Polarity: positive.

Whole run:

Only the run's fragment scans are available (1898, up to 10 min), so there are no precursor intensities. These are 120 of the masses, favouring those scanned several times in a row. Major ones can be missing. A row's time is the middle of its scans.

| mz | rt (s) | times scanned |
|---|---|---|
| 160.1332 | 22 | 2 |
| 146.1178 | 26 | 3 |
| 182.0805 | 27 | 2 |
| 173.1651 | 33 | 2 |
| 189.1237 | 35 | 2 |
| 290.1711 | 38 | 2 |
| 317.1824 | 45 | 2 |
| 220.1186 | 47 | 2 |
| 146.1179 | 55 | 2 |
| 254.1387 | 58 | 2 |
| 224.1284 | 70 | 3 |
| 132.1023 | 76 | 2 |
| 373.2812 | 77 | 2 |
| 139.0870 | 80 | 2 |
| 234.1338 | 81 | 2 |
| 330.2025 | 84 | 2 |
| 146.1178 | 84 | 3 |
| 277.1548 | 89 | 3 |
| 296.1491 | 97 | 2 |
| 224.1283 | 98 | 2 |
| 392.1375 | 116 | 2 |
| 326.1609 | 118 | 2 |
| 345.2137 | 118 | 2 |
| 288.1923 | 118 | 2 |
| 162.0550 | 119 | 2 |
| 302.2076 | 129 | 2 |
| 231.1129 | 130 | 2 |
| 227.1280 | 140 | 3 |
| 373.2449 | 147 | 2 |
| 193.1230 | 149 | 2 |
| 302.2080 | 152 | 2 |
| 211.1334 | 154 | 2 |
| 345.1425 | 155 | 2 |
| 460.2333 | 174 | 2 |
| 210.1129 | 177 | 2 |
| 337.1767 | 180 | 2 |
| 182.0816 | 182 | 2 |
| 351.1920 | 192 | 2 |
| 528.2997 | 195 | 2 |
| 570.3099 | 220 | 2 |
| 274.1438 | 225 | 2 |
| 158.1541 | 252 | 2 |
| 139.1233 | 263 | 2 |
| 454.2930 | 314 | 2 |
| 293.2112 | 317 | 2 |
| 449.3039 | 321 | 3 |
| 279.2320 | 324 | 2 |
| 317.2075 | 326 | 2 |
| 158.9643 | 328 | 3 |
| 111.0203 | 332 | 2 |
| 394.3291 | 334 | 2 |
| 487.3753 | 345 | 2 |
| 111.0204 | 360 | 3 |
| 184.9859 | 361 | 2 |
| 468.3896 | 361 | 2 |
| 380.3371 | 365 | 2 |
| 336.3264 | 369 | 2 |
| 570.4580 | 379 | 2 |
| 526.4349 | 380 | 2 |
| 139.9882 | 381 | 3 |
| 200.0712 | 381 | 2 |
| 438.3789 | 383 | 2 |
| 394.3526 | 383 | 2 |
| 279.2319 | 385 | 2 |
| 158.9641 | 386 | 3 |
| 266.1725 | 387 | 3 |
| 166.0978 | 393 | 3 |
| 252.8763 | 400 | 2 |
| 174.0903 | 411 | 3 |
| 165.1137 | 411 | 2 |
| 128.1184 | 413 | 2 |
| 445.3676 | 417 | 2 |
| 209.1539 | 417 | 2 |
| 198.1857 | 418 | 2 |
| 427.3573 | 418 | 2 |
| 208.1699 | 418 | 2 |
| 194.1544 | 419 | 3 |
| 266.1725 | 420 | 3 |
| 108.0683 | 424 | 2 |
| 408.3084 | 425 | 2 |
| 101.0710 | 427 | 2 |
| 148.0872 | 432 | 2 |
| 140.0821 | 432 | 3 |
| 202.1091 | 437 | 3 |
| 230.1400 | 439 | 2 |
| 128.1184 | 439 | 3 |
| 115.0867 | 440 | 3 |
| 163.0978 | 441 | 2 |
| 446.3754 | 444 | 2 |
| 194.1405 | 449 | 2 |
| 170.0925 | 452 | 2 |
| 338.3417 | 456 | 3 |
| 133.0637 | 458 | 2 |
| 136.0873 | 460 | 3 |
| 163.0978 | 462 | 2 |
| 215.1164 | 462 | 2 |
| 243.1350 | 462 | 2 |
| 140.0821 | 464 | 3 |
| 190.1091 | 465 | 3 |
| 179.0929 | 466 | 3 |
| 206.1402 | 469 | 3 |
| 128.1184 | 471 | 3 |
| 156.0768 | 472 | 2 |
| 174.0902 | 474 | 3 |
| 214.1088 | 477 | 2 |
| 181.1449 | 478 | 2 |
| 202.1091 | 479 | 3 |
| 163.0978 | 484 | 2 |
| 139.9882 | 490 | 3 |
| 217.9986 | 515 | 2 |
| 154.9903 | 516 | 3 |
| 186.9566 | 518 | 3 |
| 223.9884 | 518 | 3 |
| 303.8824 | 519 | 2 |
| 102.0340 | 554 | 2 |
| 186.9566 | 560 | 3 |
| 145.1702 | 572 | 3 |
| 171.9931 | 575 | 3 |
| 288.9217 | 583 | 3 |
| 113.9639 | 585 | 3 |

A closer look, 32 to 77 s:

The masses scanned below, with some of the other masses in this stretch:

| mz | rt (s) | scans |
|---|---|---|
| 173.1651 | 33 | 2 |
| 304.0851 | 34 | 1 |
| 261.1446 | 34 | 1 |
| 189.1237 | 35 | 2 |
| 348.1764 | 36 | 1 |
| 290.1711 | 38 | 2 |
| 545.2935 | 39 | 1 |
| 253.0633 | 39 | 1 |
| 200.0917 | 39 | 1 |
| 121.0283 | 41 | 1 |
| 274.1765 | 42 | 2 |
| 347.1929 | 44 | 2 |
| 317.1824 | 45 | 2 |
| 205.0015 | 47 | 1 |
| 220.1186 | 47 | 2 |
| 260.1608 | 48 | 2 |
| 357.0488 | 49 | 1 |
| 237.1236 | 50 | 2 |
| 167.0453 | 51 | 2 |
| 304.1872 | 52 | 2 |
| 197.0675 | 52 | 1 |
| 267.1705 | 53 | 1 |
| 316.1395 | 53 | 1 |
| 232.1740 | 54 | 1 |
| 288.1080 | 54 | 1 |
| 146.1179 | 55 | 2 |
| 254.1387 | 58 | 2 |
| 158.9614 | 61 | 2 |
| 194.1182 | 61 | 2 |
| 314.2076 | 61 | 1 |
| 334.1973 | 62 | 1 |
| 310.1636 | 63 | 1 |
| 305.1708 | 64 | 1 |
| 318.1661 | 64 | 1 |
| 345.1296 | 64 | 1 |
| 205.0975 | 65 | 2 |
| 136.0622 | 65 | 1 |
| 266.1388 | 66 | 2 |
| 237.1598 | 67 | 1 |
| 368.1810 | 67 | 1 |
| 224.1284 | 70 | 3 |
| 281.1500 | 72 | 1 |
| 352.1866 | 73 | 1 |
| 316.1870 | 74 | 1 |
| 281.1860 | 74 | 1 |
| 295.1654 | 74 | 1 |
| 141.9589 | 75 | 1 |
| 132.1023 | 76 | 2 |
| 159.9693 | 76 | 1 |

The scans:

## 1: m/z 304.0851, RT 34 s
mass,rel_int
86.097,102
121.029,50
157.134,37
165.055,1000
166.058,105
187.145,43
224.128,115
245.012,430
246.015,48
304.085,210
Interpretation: Likely formula C12H18NO6S ([M]+, ion C12H18NO6S+).
Structure candidates for C12H18NO6S [M]+, most likely first: 0.07 C[N+](C)(C)CCOC(=O)c1ccc(OS(=O)(=O)O)cc1 (in silico); 0.05 C[N+](C)(C)CCOC(=O)c1cccc(OS(=O)(=O)O)c1 (in silico); 0.88 none of these
Peak assignments: m/z 86.097 C5H12N+; m/z 121.029 C7H5O2+; m/z 165.055 C9H9O3+; m/z 224.128 C12H18NO3+; m/z 245.012 C9H9O6S+; m/z 304.085 precursor

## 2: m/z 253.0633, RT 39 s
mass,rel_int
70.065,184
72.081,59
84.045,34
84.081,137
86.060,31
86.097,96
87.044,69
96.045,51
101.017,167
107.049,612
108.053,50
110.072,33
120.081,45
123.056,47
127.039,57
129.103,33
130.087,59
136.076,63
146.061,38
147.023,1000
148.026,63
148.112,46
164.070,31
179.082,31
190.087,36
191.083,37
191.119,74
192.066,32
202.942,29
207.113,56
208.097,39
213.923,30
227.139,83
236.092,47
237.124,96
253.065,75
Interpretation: Tentative composition C11H13N2O3S+. Class: Carboxylic acids and derivatives.
Peak assignments: m/z 70.065 C4H8N+; m/z 84.081 C5H10N+; m/z 87.044 C4H7O2+; m/z 96.045 C5H6NO+; m/z 101.017 C3H5N2S+; m/z 107.049 C7H7O+; m/z 120.081 C8H10N+; m/z 123.056 C6H7N2O+; m/z 127.039 C6H7O3+; m/z 136.076 C8H10NO+; m/z 147.023 C4H7N2O2S+; m/z 253.065 precursor

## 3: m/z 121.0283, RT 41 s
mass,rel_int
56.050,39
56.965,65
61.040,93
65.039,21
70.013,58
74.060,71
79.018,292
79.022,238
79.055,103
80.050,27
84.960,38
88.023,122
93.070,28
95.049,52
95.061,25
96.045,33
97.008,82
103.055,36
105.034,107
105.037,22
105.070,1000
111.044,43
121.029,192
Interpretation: Ion formula C7H5O2+; adduct and structure open. Possibly formed in the source. Much of the strong signal is not assigned to this ion.

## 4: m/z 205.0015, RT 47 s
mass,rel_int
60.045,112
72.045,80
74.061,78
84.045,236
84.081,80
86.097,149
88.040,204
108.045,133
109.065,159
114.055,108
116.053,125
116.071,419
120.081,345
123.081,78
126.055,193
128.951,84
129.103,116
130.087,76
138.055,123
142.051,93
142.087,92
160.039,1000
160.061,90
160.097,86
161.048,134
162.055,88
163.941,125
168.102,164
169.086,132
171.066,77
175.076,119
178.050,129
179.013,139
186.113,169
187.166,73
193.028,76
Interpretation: Low-mass fragments fit 88.040 C3H6NO2+, 84.045 C4H6NO+, 72.045 C3H6NO+. Often a marker: 84.045 (glutamate or glutamine fragment); isomers are possible. No formula scored well. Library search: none.

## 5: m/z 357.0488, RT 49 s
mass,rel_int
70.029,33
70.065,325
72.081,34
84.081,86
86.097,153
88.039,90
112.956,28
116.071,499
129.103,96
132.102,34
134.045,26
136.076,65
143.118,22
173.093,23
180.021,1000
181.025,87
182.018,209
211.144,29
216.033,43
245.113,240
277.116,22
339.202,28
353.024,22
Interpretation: Low-mass fragments fit 136.076 C8H10NO+, 129.103 C6H13N2O+, 116.071 C5H10NO2+, 88.039 C3H6NO2+, 86.097 C5H12N+, 84.081 C5H10N+, 70.065 C4H8N+. Often a marker: 86.097 (leucine or isoleucine immonium), 70.065 (proline immonium); isomers are possible. No formula scored well. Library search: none.

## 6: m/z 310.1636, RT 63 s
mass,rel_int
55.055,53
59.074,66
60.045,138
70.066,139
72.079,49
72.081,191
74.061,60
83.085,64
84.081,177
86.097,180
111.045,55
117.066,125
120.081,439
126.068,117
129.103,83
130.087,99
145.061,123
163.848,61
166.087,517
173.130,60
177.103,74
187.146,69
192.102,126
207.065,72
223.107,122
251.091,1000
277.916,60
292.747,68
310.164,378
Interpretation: Mass differences fit C3H9N to 251.091. Low-mass fragments fit 166.087 C9H12NO2+, 145.061 C5H9N2O3+, 130.087 C6H12NO2+, 129.103 C6H13N2O+, 120.081 C8H10N+, 117.066 C4H9N2O2+, 111.045 C6H7O2+, 86.097 C5H12N+, 84.081 C5H10N+, 83.085 C6H11+, 74.061 C3H8NO+, 72.081 C4H10N+, 70.066 C4H8N+, 60.045 C2H6NO+. Often a marker: 120.081 (phenylalanine immonium), 86.097 (leucine or isoleucine immonium), 84.081 (lysine or pipecolate immonium); isomers are possible. No formula scored well. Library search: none.

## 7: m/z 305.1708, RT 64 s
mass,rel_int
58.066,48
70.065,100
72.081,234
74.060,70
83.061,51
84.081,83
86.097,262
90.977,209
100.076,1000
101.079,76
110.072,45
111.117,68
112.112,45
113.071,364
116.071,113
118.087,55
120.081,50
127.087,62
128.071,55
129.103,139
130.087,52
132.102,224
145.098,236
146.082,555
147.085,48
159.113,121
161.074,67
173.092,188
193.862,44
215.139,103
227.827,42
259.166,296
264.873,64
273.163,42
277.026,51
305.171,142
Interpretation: Likely formula C13H24N2O6 ([M+H]+, ion C13H25N2O6+). Class: Carboxylic acids and derivatives.
Peak assignments: m/z 58.066 C3H8N+; m/z 70.065 C4H8N+; m/z 72.081 C4H10N+; m/z 74.060 C3H8NO+; m/z 83.061 C4H7N2+; m/z 84.081 C5H10N+; m/z 86.097 C5H12N+; m/z 100.076 C5H10NO+; m/z 111.117 C8H15+; m/z 112.112 C7H14N+; m/z 113.071 C5H9N2O+; m/z 116.071 C5H10NO2+; m/z 118.087 C5H12NO2+; m/z 120.081 C8H10N+; m/z 127.087 C6H11N2O+; m/z 128.071 C6H10NO2+; m/z 129.103 C6H13N2O+; m/z 130.087 C6H12NO2+; m/z 132.102 C6H14NO2+; m/z 145.098 C6H13N2O2+; m/z 146.082 C6H12NO3+; m/z 159.113 C7H15N2O2+; m/z 173.092 C7H13N2O3+; m/z 215.139 C10H19N2O3+; m/z 259.166 C12H23N2O4+; m/z 305.171 precursor

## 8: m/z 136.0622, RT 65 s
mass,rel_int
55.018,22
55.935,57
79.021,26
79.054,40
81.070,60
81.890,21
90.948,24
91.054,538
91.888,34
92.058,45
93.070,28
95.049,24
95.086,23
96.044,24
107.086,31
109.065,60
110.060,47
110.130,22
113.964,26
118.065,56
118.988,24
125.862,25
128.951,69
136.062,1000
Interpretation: Tentative composition C5H6N5+.

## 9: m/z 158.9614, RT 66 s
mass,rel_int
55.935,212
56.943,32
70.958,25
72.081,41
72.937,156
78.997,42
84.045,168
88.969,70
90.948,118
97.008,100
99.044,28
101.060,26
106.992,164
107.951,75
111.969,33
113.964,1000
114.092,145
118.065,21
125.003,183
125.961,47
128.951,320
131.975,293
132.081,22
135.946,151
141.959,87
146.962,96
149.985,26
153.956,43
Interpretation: Reads as salt cluster ion.

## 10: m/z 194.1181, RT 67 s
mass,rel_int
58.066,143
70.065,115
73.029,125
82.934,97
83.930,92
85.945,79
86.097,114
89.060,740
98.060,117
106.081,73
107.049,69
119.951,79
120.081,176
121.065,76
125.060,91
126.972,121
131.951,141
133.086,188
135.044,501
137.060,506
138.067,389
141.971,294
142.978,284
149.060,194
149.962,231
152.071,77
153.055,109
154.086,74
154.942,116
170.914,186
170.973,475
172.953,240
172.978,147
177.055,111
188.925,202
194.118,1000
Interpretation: Tentative composition C11H16NO2+. Possibly formed in the source.

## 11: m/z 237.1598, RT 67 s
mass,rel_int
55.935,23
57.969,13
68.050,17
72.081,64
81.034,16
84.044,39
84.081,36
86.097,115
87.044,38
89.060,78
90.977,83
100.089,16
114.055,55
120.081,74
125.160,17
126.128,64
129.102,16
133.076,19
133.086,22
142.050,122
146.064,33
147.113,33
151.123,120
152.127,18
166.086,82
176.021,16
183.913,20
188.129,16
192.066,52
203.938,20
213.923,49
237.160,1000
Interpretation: Tentative composition C13H21N2O2+. A better scan would help confirm this.
Peak assignments: m/z 68.050 C4H6N+; m/z 72.081 C4H10N+; m/z 81.034 C5H5O+; m/z 84.044 C4H6NO+; m/z 84.081 C5H10N+; m/z 86.097 C5H12N+; m/z 87.044 C4H7O2+; m/z 114.055 C5H8NO2+; m/z 120.081 C8H10N+; m/z 126.128 C8H16N+; m/z 129.102 C6H13N2O+; m/z 133.076 C8H9N2+; m/z 147.113 C6H15N2O2+; m/z 151.123 C9H15N2+; m/z 166.086 C9H12NO2+; m/z 237.160 precursor

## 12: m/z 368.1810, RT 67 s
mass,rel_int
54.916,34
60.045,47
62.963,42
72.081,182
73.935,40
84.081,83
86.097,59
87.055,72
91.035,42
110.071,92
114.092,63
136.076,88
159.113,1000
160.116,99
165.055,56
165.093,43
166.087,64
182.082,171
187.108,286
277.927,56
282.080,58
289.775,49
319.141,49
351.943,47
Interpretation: [M+H]+ of C17H25N3O6; a weak lead is Ser-Val-Tyr, CC(C)C(NC(=O)C(N)CO)C(=O)NC(Cc1ccc(O)cc1)C(=O)O or something close to it.
Structure candidates for C17H25N3O6 [M+H]+, most likely first: 0.32 Ser-Val-Tyr, CC(C)C(NC(=O)C(N)CO)C(=O)NC(Cc1ccc(O)cc1)C(=O)O; 0.09 Val-Ser-Tyr, CC(C)C(N)C(=O)NC(CO)C(=O)NC(Cc1ccc(O)cc1)C(=O)O; 0.59 none of these
Peak assignments: m/z 60.045 C2H6NO+; m/z 72.081 C4H10N+; m/z 84.081 C5H10N+; m/z 86.097 C5H12N+; m/z 87.055 C3H7N2O+; m/z 110.071 C5H8N3+; m/z 114.092 C6H12NO+; m/z 136.076 C8H10NO+; m/z 159.113 C7H15N2O2+; m/z 165.055 C9H9O3+; m/z 166.087 C9H12NO2+; m/z 182.082 C9H12NO3+; m/z 187.108 C8H15N2O3+

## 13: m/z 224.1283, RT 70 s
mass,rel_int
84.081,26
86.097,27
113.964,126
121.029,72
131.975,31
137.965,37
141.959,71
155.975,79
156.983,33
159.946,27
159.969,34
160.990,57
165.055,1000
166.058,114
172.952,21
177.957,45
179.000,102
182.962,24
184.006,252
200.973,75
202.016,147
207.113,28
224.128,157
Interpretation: Tentative composition C12H18NO3+.
Peak assignments: m/z 121.029 C7H5O2+; m/z 165.055 C9H9O3+; m/z 224.128 precursor

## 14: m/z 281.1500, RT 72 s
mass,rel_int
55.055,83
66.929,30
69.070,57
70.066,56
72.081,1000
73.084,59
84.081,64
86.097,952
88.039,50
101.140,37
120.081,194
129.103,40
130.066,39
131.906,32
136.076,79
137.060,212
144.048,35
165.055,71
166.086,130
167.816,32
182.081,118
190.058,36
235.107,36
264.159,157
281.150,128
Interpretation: [M+H]+ of C14H20N2O4; probably Val-Tyr, CC(C)C(N)C(=O)NC(Cc1ccc(O)cc1)C(=O)O or a near isomer.
Structure candidates for C14H20N2O4 [M+H]+, most likely first: 0.42 Val-Tyr, CC(C)C(N)C(=O)NC(Cc1ccc(O)cc1)C(=O)O; 0.58 none of these
Peak assignments: m/z 55.055 C4H7+; m/z 69.070 C5H9+; m/z 70.066 C4H8N+; m/z 72.081 C4H10N+; m/z 84.081 C5H10N+; m/z 86.097 C5H12N+; m/z 88.039 C3H6NO2+; m/z 120.081 C8H10N+; m/z 129.103 C6H13N2O+; m/z 136.076 C8H10NO+; m/z 137.060 C8H9O2+; m/z 165.055 C9H9O3+; m/z 166.086 C9H12NO2+; m/z 182.081 C9H12NO3+; m/z 281.150 precursor

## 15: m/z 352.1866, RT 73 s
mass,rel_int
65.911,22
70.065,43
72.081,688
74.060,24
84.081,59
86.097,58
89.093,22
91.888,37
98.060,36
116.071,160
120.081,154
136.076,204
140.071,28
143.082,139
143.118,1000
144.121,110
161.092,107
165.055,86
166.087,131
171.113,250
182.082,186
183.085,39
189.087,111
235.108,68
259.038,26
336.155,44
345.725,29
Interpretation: [M+H]+ of C17H25N3O5; a weak lead is Ala-Val-Tyr, CC(N)C(=O)NC(C(=O)NC(Cc1ccc(O)cc1)C(=O)O)C(C)C or something close to it. Class: Polypeptides.
Peak assignments: m/z 70.065 C4H8N+; m/z 72.081 C4H10N+; m/z 84.081 C5H10N+; m/z 86.097 C5H12N+; m/z 116.071 C5H10NO2+; m/z 120.081 C8H10N+; m/z 136.076 C8H10NO+; m/z 143.082 C6H11N2O2+; m/z 143.118 C7H15N2O+; m/z 161.092 C6H13N2O3+; m/z 165.055 C9H9O3+; m/z 166.087 C9H12NO2+; m/z 171.113 C8H15N2O2+; m/z 182.082 C9H12NO3+; m/z 189.087 C7H13N2O4+; m/z 235.108 C12H15N2O3+; m/z 336.155 C16H22N3O5+

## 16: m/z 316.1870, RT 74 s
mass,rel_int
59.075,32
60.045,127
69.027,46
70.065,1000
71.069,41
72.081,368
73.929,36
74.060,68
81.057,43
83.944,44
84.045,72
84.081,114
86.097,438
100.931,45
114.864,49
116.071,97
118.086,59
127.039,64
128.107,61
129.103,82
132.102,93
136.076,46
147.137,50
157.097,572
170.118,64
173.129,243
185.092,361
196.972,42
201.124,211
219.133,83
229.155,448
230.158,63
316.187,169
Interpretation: [M+H]+ of C14H25N3O5; a weak lead is Ser-Pro-Ile, CCC(C)C(NC(=O)C1CCCN1C(=O)C(N)CO)C(=O)O or something close to it.
Peak assignments: m/z 60.045 C2H6NO+; m/z 70.065 C4H8N+; m/z 72.081 C4H10N+; m/z 74.060 C3H8NO+; m/z 84.045 C4H6NO+; m/z 84.081 C5H10N+; m/z 86.097 C5H12N+; m/z 116.071 C5H10NO2+; m/z 118.086 C5H12NO2+; m/z 127.039 C6H7O3+; m/z 128.107 C7H14NO+; m/z 129.103 C6H13N2O+; m/z 132.102 C6H14NO2+; m/z 136.076 C8H10NO+; m/z 157.097 C7H13N2O2+; m/z 170.118 C9H16NO2+; m/z 173.129 C8H17N2O2+; m/z 185.092 C8H13N2O3+; m/z 201.124 C9H17N2O3+; m/z 219.133 C9H19N2O4+; m/z 229.155 C11H21N2O3+; m/z 316.187 precursor

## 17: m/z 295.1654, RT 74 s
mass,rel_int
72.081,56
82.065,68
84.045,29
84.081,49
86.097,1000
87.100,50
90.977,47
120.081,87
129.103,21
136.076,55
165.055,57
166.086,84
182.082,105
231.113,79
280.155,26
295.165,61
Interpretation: [M+H]+ of C15H22N2O4; a weak lead is H-Leu-Tyr-OH, CC(C)CC(N)C(=O)NC(Cc1ccc(O)cc1)C(=O)O or something close to it. Class: Carboxylic acids and derivatives.
Peak assignments: m/z 72.081 C4H10N+; m/z 82.065 C5H8N+; m/z 84.081 C5H10N+; m/z 86.097 C5H12N+; m/z 120.081 C8H10N+; m/z 136.076 C8H10NO+; m/z 165.055 C9H9O3+; m/z 166.086 C9H12NO2+; m/z 182.082 C9H12NO3+; m/z 231.113 C13H15N2O2+; m/z 295.165 precursor

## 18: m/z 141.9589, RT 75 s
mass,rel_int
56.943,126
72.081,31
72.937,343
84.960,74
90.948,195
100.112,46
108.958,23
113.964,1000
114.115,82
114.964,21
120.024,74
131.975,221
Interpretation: Reads as inorganic or metal-containing ion.

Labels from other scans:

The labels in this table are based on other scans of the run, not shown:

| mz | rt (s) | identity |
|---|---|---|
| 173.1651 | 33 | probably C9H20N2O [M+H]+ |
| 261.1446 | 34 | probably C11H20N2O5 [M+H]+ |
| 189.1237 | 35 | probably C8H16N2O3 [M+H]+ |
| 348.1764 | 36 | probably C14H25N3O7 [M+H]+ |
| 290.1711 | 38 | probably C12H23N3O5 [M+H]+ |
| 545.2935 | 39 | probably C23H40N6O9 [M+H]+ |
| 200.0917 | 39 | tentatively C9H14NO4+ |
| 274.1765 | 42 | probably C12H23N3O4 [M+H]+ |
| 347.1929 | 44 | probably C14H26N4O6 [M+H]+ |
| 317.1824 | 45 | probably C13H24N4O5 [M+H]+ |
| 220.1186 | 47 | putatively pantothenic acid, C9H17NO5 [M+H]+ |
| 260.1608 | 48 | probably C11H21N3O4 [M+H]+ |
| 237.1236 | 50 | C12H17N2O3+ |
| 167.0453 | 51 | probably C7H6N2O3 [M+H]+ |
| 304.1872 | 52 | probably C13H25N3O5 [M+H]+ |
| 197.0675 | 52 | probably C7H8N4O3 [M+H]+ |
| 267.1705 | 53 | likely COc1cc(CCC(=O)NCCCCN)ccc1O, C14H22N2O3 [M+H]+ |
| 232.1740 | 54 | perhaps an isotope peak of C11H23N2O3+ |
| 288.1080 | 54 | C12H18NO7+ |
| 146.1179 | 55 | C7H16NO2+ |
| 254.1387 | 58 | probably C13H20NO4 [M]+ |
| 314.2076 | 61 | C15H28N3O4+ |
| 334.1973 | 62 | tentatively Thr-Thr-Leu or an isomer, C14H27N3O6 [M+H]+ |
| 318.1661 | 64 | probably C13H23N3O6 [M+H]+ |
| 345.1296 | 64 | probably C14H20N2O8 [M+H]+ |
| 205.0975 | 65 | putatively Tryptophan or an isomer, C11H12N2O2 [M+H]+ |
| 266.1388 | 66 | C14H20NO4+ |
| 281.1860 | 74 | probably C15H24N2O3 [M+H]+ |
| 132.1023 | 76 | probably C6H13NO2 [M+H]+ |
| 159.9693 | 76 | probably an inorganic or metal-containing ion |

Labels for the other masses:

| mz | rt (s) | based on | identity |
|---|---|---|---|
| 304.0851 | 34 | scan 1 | probably C12H18NO6S [M]+ |
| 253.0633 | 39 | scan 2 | tentatively C11H13N2O3S+ |
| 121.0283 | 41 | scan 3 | probably C7H5O2+ (the spectrum may be mixed) |
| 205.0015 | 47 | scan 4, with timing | probably [M+K]+ of the molecule that gives 167.0453 (C7H6N2O3) |
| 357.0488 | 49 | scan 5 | unknown |
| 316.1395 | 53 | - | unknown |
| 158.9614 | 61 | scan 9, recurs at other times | probably a salt cluster ion (perhaps background, or a peak's tail) |
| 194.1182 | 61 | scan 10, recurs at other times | tentatively C11H16NO2+ (perhaps background, or a peak's tail) |
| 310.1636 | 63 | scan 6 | unknown |
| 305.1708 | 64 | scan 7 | probably C13H24N2O6 [M+H]+ |
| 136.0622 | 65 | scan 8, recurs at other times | tentatively C5H6N5+ (perhaps background, or a peak's tail) |
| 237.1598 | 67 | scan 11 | tentatively C13H21N2O2+ |
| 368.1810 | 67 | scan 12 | tentatively Ser-Val-Tyr or an isomer, C17H25N3O6 [M+H]+ |
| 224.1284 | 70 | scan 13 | tentatively C12H18NO3+ |
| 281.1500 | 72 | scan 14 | likely Val-Tyr or an isomer, C14H20N2O4 [M+H]+ |
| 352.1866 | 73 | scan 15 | tentatively Ala-Val-Tyr or an isomer, C17H25N3O5 [M+H]+ |
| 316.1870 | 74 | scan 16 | tentatively Ser-Pro-Ile or an isomer, C14H25N3O5 [M+H]+ |
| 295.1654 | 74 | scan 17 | tentatively H-Leu-Tyr-OH or an isomer, C15H22N2O4 [M+H]+ |
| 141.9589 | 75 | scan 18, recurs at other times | probably an inorganic or metal-containing ion (perhaps background, or a peak's tail) |

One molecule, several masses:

- At 51 s, 2 masses probably come from one molecule, C7H6N2O3: 167.0453 [M+H]+ and 205.0015 [M+K]+.